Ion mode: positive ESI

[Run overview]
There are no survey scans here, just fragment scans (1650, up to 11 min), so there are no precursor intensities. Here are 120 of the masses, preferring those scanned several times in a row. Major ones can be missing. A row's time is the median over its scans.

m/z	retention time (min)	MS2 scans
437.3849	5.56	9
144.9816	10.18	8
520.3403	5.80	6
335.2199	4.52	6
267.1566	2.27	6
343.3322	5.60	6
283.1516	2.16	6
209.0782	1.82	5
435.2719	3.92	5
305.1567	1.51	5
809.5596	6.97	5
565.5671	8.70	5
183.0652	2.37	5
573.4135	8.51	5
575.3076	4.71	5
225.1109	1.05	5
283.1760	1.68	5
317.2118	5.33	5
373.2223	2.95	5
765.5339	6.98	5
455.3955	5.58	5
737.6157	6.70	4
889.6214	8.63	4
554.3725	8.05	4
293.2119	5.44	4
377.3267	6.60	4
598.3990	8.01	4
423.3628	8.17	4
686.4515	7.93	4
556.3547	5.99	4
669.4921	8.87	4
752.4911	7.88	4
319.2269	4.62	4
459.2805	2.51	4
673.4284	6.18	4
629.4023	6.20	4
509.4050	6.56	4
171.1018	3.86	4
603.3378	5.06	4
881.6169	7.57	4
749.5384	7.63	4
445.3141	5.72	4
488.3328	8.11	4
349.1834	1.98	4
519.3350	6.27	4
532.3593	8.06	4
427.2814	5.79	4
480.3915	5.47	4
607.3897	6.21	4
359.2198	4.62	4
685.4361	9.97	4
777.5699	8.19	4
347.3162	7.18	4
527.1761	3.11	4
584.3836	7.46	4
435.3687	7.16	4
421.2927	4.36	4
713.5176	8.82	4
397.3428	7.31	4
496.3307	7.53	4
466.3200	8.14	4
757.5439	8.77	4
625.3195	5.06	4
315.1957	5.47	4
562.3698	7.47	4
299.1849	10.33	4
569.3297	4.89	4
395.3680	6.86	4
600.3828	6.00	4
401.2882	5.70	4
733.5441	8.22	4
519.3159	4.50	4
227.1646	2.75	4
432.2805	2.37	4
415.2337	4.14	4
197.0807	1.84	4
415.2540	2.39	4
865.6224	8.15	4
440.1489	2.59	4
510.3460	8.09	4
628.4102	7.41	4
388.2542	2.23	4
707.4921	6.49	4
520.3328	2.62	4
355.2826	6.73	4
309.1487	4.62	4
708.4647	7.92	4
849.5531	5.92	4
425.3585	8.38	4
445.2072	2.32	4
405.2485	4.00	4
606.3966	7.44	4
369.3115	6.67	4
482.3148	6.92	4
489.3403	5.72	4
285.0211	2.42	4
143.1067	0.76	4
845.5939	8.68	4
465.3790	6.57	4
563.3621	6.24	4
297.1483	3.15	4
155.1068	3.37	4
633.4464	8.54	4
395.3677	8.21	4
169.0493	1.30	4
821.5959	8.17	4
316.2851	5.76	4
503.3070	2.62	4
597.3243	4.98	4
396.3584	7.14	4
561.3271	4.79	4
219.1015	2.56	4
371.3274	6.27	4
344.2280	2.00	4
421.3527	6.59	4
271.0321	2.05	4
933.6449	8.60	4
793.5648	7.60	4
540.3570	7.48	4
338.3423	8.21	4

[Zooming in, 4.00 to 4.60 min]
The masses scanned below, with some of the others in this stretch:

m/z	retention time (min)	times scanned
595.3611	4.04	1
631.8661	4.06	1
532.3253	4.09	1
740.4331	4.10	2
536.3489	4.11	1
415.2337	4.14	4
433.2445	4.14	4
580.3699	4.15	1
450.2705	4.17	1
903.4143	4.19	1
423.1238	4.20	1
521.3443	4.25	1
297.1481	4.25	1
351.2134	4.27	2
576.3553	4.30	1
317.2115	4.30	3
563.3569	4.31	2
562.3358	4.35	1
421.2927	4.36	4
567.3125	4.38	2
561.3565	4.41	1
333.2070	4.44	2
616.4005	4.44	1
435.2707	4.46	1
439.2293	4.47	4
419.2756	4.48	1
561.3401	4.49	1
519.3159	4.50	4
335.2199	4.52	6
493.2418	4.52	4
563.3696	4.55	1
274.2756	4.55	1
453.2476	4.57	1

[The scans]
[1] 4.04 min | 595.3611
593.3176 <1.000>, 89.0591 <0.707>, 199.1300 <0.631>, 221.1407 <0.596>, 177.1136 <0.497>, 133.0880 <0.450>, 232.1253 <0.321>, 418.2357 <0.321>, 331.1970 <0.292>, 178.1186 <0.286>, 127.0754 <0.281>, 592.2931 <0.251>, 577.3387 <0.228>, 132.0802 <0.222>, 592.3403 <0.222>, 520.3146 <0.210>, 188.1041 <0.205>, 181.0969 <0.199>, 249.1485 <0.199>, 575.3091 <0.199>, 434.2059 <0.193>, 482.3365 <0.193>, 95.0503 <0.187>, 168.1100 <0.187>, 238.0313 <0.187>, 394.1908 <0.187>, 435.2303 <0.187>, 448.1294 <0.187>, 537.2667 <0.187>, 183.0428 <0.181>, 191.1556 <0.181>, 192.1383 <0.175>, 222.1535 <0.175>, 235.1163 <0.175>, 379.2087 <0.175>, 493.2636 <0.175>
Low-mass fragments fit 132.0802 C9H10N+, 127.0754 C7H11O2+, 89.0591 C4H9O2+. Possible markers: 89.0591 (polyethylene glycol unit). No confident formula. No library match.

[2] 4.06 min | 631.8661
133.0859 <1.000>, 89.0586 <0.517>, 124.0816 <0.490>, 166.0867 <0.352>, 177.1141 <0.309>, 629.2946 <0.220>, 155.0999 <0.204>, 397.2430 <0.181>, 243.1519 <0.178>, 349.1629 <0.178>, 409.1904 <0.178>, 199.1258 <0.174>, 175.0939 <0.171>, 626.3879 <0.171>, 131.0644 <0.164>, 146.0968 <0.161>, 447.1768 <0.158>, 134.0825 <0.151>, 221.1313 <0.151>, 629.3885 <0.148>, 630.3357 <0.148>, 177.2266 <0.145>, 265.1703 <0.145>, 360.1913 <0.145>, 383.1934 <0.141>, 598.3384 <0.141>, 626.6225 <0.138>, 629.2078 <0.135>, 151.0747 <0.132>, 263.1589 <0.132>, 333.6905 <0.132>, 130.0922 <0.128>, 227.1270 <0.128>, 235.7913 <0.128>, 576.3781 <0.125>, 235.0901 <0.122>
Low-mass fragments fit 166.0867 C9H12NO2+, 146.0968 C10H12N+, 133.0859 C6H13O3+. Possible markers: 133.0859 (polyethylene glycol unit). No confident formula. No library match.

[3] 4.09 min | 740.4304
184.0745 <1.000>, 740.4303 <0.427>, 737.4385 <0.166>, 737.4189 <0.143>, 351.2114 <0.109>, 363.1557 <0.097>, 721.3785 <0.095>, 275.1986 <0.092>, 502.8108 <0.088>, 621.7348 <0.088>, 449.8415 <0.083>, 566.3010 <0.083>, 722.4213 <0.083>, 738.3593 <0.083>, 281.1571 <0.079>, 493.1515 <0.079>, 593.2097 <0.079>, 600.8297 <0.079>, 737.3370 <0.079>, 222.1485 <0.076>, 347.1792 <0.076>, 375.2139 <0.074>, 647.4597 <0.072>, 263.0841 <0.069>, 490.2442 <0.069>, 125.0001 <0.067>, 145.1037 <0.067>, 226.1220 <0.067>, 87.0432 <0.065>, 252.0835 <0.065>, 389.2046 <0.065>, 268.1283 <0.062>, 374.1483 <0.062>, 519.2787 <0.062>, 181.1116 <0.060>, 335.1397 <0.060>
Low-mass fragments fit 87.0432 C4H7O2+. No confident formula. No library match.

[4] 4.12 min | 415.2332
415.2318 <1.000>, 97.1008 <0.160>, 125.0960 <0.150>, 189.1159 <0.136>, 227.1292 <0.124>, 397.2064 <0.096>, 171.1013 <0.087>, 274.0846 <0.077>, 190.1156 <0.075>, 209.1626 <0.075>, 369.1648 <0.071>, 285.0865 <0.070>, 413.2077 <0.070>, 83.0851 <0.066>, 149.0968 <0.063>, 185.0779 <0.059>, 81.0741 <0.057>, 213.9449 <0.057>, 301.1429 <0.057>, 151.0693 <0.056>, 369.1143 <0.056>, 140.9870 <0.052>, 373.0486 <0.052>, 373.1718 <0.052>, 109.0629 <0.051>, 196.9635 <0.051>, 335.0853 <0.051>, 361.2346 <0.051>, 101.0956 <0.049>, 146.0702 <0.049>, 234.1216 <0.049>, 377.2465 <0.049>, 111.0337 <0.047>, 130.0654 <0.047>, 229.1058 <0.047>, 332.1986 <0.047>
Ion formula probably C21H35O8+. This scan alone may not settle the call.

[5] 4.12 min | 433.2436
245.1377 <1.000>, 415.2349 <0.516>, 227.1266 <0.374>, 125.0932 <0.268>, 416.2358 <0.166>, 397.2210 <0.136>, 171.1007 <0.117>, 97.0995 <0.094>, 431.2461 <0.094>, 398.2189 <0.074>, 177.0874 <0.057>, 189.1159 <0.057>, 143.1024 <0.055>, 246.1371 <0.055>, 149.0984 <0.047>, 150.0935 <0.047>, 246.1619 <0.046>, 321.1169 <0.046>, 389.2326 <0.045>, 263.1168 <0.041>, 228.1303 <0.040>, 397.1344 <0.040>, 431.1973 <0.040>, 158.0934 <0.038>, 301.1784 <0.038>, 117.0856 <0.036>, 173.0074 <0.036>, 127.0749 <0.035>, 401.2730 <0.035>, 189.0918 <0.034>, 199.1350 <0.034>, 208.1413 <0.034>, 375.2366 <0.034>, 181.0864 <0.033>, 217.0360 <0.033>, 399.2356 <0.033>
Ion formula probably C21H37O9+. This scan alone may not settle the call. Confidence 0.74.
Annotated peaks: 171.1007 C9H15O3+; 227.1266 C12H19O4+; 245.1377 C12H21O5+; 321.1169 C13H21O9+; 397.2210 C21H33O7+ (2 H2O lost)

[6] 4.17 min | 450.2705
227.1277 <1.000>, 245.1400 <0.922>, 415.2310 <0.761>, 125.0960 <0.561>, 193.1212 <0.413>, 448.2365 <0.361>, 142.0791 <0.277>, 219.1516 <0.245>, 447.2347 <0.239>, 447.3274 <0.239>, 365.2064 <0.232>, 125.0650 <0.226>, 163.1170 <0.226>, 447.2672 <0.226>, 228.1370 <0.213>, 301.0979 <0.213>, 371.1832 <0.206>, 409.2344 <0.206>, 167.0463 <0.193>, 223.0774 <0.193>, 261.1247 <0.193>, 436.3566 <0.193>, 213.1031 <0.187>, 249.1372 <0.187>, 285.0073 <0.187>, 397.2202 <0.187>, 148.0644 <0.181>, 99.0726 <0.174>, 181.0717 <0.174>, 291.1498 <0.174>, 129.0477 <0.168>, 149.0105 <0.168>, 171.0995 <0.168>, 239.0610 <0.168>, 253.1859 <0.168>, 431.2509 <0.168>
Ion formula C21H40NO9+; adduct and structure open. This scan alone may not settle the call.

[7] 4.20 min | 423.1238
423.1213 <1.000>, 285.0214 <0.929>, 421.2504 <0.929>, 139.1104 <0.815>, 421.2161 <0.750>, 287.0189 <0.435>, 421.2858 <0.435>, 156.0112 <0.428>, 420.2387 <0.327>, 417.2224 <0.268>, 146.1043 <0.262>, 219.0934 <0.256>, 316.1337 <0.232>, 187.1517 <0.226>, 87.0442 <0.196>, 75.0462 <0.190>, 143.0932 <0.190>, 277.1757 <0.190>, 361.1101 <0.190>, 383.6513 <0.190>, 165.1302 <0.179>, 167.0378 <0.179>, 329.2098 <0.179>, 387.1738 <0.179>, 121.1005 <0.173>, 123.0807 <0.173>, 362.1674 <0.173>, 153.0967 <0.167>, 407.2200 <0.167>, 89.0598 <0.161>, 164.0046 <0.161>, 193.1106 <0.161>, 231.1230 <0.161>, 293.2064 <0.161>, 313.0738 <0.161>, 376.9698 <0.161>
Low-mass fragments fit 123.0807 C8H11O+, 121.1005 C9H13+, 89.0598 C4H9O2+, 87.0442 C4H7O2+. Possible markers: 89.0598 (polyethylene glycol unit). No confident formula. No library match.

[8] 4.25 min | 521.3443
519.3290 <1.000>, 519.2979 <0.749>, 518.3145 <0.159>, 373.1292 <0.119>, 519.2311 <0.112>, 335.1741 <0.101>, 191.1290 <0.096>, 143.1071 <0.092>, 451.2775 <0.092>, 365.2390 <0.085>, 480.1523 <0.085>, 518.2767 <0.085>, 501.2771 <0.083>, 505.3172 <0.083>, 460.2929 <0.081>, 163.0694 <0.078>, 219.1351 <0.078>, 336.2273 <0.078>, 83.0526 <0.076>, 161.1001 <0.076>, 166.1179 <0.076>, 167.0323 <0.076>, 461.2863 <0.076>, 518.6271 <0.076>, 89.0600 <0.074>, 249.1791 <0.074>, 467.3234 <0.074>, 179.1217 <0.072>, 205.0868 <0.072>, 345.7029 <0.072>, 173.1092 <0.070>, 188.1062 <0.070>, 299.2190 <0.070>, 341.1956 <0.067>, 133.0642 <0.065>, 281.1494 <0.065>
Ion formula probably C30H49O7+. This scan alone may not settle the call.

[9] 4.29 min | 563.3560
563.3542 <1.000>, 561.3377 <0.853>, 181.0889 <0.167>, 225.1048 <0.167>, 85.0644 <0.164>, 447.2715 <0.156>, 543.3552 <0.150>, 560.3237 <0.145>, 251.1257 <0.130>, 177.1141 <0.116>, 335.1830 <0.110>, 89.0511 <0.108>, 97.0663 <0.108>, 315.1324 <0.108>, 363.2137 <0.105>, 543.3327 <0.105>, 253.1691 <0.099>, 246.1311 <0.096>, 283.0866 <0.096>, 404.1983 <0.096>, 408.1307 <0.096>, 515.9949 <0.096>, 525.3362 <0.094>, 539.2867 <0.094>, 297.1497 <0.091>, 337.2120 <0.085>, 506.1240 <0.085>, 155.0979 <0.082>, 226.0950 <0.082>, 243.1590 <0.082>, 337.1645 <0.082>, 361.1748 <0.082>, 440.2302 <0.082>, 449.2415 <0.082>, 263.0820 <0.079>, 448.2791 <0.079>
Ion formula probably C30H52NaO8+. This scan alone may not settle the call.

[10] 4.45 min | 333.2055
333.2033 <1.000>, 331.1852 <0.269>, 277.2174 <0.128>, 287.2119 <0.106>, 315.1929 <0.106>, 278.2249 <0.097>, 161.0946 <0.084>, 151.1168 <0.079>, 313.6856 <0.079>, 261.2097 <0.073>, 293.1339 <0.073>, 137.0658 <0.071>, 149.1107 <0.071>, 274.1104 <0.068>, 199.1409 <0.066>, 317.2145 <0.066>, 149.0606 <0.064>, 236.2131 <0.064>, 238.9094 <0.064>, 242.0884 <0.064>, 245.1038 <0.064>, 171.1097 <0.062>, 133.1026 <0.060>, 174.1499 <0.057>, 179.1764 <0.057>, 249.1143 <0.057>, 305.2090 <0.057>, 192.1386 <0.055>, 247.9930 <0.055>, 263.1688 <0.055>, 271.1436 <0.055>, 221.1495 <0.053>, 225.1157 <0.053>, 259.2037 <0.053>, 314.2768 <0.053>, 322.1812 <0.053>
Neutral losses: CO to 305.2090, C2H2O3 to 259.2037. No confident formula. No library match.

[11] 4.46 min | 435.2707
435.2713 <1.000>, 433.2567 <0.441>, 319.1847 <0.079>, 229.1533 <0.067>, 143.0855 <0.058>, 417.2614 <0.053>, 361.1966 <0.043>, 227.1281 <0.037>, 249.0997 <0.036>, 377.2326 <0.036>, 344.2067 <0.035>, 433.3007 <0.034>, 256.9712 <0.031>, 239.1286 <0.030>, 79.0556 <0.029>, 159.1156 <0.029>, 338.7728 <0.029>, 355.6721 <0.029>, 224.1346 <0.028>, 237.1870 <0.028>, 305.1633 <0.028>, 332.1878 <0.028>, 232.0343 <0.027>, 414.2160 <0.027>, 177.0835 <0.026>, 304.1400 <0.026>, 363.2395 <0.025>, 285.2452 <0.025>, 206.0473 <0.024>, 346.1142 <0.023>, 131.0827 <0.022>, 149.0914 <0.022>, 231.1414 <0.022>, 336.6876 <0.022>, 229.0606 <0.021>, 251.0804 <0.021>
Ion formula probably C23H40NaO6+. This scan alone may not settle the call.

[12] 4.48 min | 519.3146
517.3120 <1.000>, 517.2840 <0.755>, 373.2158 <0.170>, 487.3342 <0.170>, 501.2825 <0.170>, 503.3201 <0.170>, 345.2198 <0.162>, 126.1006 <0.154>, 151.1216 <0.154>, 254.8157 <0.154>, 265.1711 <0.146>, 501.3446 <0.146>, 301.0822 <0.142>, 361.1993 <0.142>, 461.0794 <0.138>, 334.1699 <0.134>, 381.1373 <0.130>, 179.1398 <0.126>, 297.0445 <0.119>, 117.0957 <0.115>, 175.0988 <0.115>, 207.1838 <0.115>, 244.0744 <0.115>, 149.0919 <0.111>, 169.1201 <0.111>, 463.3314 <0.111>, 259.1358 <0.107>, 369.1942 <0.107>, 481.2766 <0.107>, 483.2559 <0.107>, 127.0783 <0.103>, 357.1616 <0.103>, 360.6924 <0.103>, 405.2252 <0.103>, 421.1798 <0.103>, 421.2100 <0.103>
Low-mass fragments fit 149.0919 C5H13N2O3+. No confident formula. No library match.

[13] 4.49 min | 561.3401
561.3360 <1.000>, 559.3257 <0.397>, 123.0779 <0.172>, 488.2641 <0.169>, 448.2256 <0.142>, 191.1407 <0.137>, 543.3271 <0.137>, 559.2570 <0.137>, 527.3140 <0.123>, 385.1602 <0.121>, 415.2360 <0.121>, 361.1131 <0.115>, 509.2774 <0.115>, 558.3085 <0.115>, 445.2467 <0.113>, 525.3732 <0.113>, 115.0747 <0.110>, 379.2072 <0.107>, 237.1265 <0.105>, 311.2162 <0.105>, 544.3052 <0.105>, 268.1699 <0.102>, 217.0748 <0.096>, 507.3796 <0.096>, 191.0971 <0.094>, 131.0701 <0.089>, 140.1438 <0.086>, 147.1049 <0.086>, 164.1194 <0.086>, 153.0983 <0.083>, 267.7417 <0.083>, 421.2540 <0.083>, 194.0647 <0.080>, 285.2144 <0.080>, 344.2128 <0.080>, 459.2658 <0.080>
Ion formula probably C30H50NaO8+.

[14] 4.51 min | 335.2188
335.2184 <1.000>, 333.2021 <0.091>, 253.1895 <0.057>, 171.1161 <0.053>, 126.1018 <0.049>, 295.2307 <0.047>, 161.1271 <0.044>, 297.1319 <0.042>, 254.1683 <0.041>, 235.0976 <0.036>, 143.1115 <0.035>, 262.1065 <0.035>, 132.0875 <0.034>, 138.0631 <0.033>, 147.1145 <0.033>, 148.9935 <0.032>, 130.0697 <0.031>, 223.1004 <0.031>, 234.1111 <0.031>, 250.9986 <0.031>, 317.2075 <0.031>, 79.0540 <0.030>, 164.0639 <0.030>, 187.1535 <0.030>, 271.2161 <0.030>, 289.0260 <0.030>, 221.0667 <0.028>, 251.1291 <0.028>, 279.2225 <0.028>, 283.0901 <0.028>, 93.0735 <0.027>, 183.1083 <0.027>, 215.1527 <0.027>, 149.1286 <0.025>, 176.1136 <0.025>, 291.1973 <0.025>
Ion formula probably C18H32NaO4+.

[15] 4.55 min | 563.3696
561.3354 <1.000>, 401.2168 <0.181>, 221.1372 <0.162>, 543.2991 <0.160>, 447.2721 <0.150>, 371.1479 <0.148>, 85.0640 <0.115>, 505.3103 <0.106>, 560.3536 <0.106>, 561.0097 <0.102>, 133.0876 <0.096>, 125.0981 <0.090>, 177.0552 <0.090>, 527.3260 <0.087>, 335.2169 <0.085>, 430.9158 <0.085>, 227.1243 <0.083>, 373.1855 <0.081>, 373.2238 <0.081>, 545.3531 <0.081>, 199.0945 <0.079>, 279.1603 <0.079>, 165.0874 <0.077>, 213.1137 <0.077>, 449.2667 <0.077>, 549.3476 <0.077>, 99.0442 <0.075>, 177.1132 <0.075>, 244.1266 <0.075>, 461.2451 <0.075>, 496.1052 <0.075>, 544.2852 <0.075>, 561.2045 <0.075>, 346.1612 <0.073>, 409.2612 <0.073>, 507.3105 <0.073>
Low-mass fragments fit 99.0442 C5H7O2+. No confident formula. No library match.

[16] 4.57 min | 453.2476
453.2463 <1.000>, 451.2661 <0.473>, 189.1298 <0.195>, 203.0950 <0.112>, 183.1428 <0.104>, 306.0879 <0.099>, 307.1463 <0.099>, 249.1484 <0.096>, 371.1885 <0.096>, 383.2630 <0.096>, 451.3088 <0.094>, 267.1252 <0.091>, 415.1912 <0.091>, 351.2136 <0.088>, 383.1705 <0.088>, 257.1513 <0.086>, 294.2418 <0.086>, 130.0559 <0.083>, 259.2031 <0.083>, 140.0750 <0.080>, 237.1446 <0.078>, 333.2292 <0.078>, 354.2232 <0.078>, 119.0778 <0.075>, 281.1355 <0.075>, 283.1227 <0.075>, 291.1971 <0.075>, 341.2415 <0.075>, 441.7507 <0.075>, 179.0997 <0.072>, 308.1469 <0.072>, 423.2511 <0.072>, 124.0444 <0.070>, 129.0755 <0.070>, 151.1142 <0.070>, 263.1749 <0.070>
Ion formula probably C24H37O8+. Another ion of the same compound would help confirm this.

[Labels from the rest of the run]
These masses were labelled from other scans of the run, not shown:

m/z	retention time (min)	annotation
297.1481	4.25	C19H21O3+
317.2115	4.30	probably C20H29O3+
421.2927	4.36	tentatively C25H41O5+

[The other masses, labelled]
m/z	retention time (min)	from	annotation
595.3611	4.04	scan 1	unassigned
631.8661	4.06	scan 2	unassigned
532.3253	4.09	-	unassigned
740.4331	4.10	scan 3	unassigned
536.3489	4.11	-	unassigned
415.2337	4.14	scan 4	tentatively C21H35O8+
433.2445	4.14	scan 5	tentatively C21H37O9+
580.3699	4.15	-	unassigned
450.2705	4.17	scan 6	probably C21H40NO9+
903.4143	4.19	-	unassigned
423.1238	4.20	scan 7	unassigned
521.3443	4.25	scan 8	tentatively C30H49O7+
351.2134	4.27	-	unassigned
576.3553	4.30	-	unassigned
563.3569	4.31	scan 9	tentatively C30H52NaO8+
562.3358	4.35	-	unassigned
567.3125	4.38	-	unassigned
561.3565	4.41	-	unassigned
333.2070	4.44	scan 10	unassigned
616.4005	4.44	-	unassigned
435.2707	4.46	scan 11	tentatively C23H40NaO6+
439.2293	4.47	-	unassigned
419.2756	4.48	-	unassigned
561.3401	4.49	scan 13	tentatively C30H50NaO8+
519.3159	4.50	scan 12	unassigned
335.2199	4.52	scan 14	tentatively C18H32NaO4+
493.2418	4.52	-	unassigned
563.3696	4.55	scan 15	unassigned
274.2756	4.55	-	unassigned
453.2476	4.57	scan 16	tentatively C24H37O8+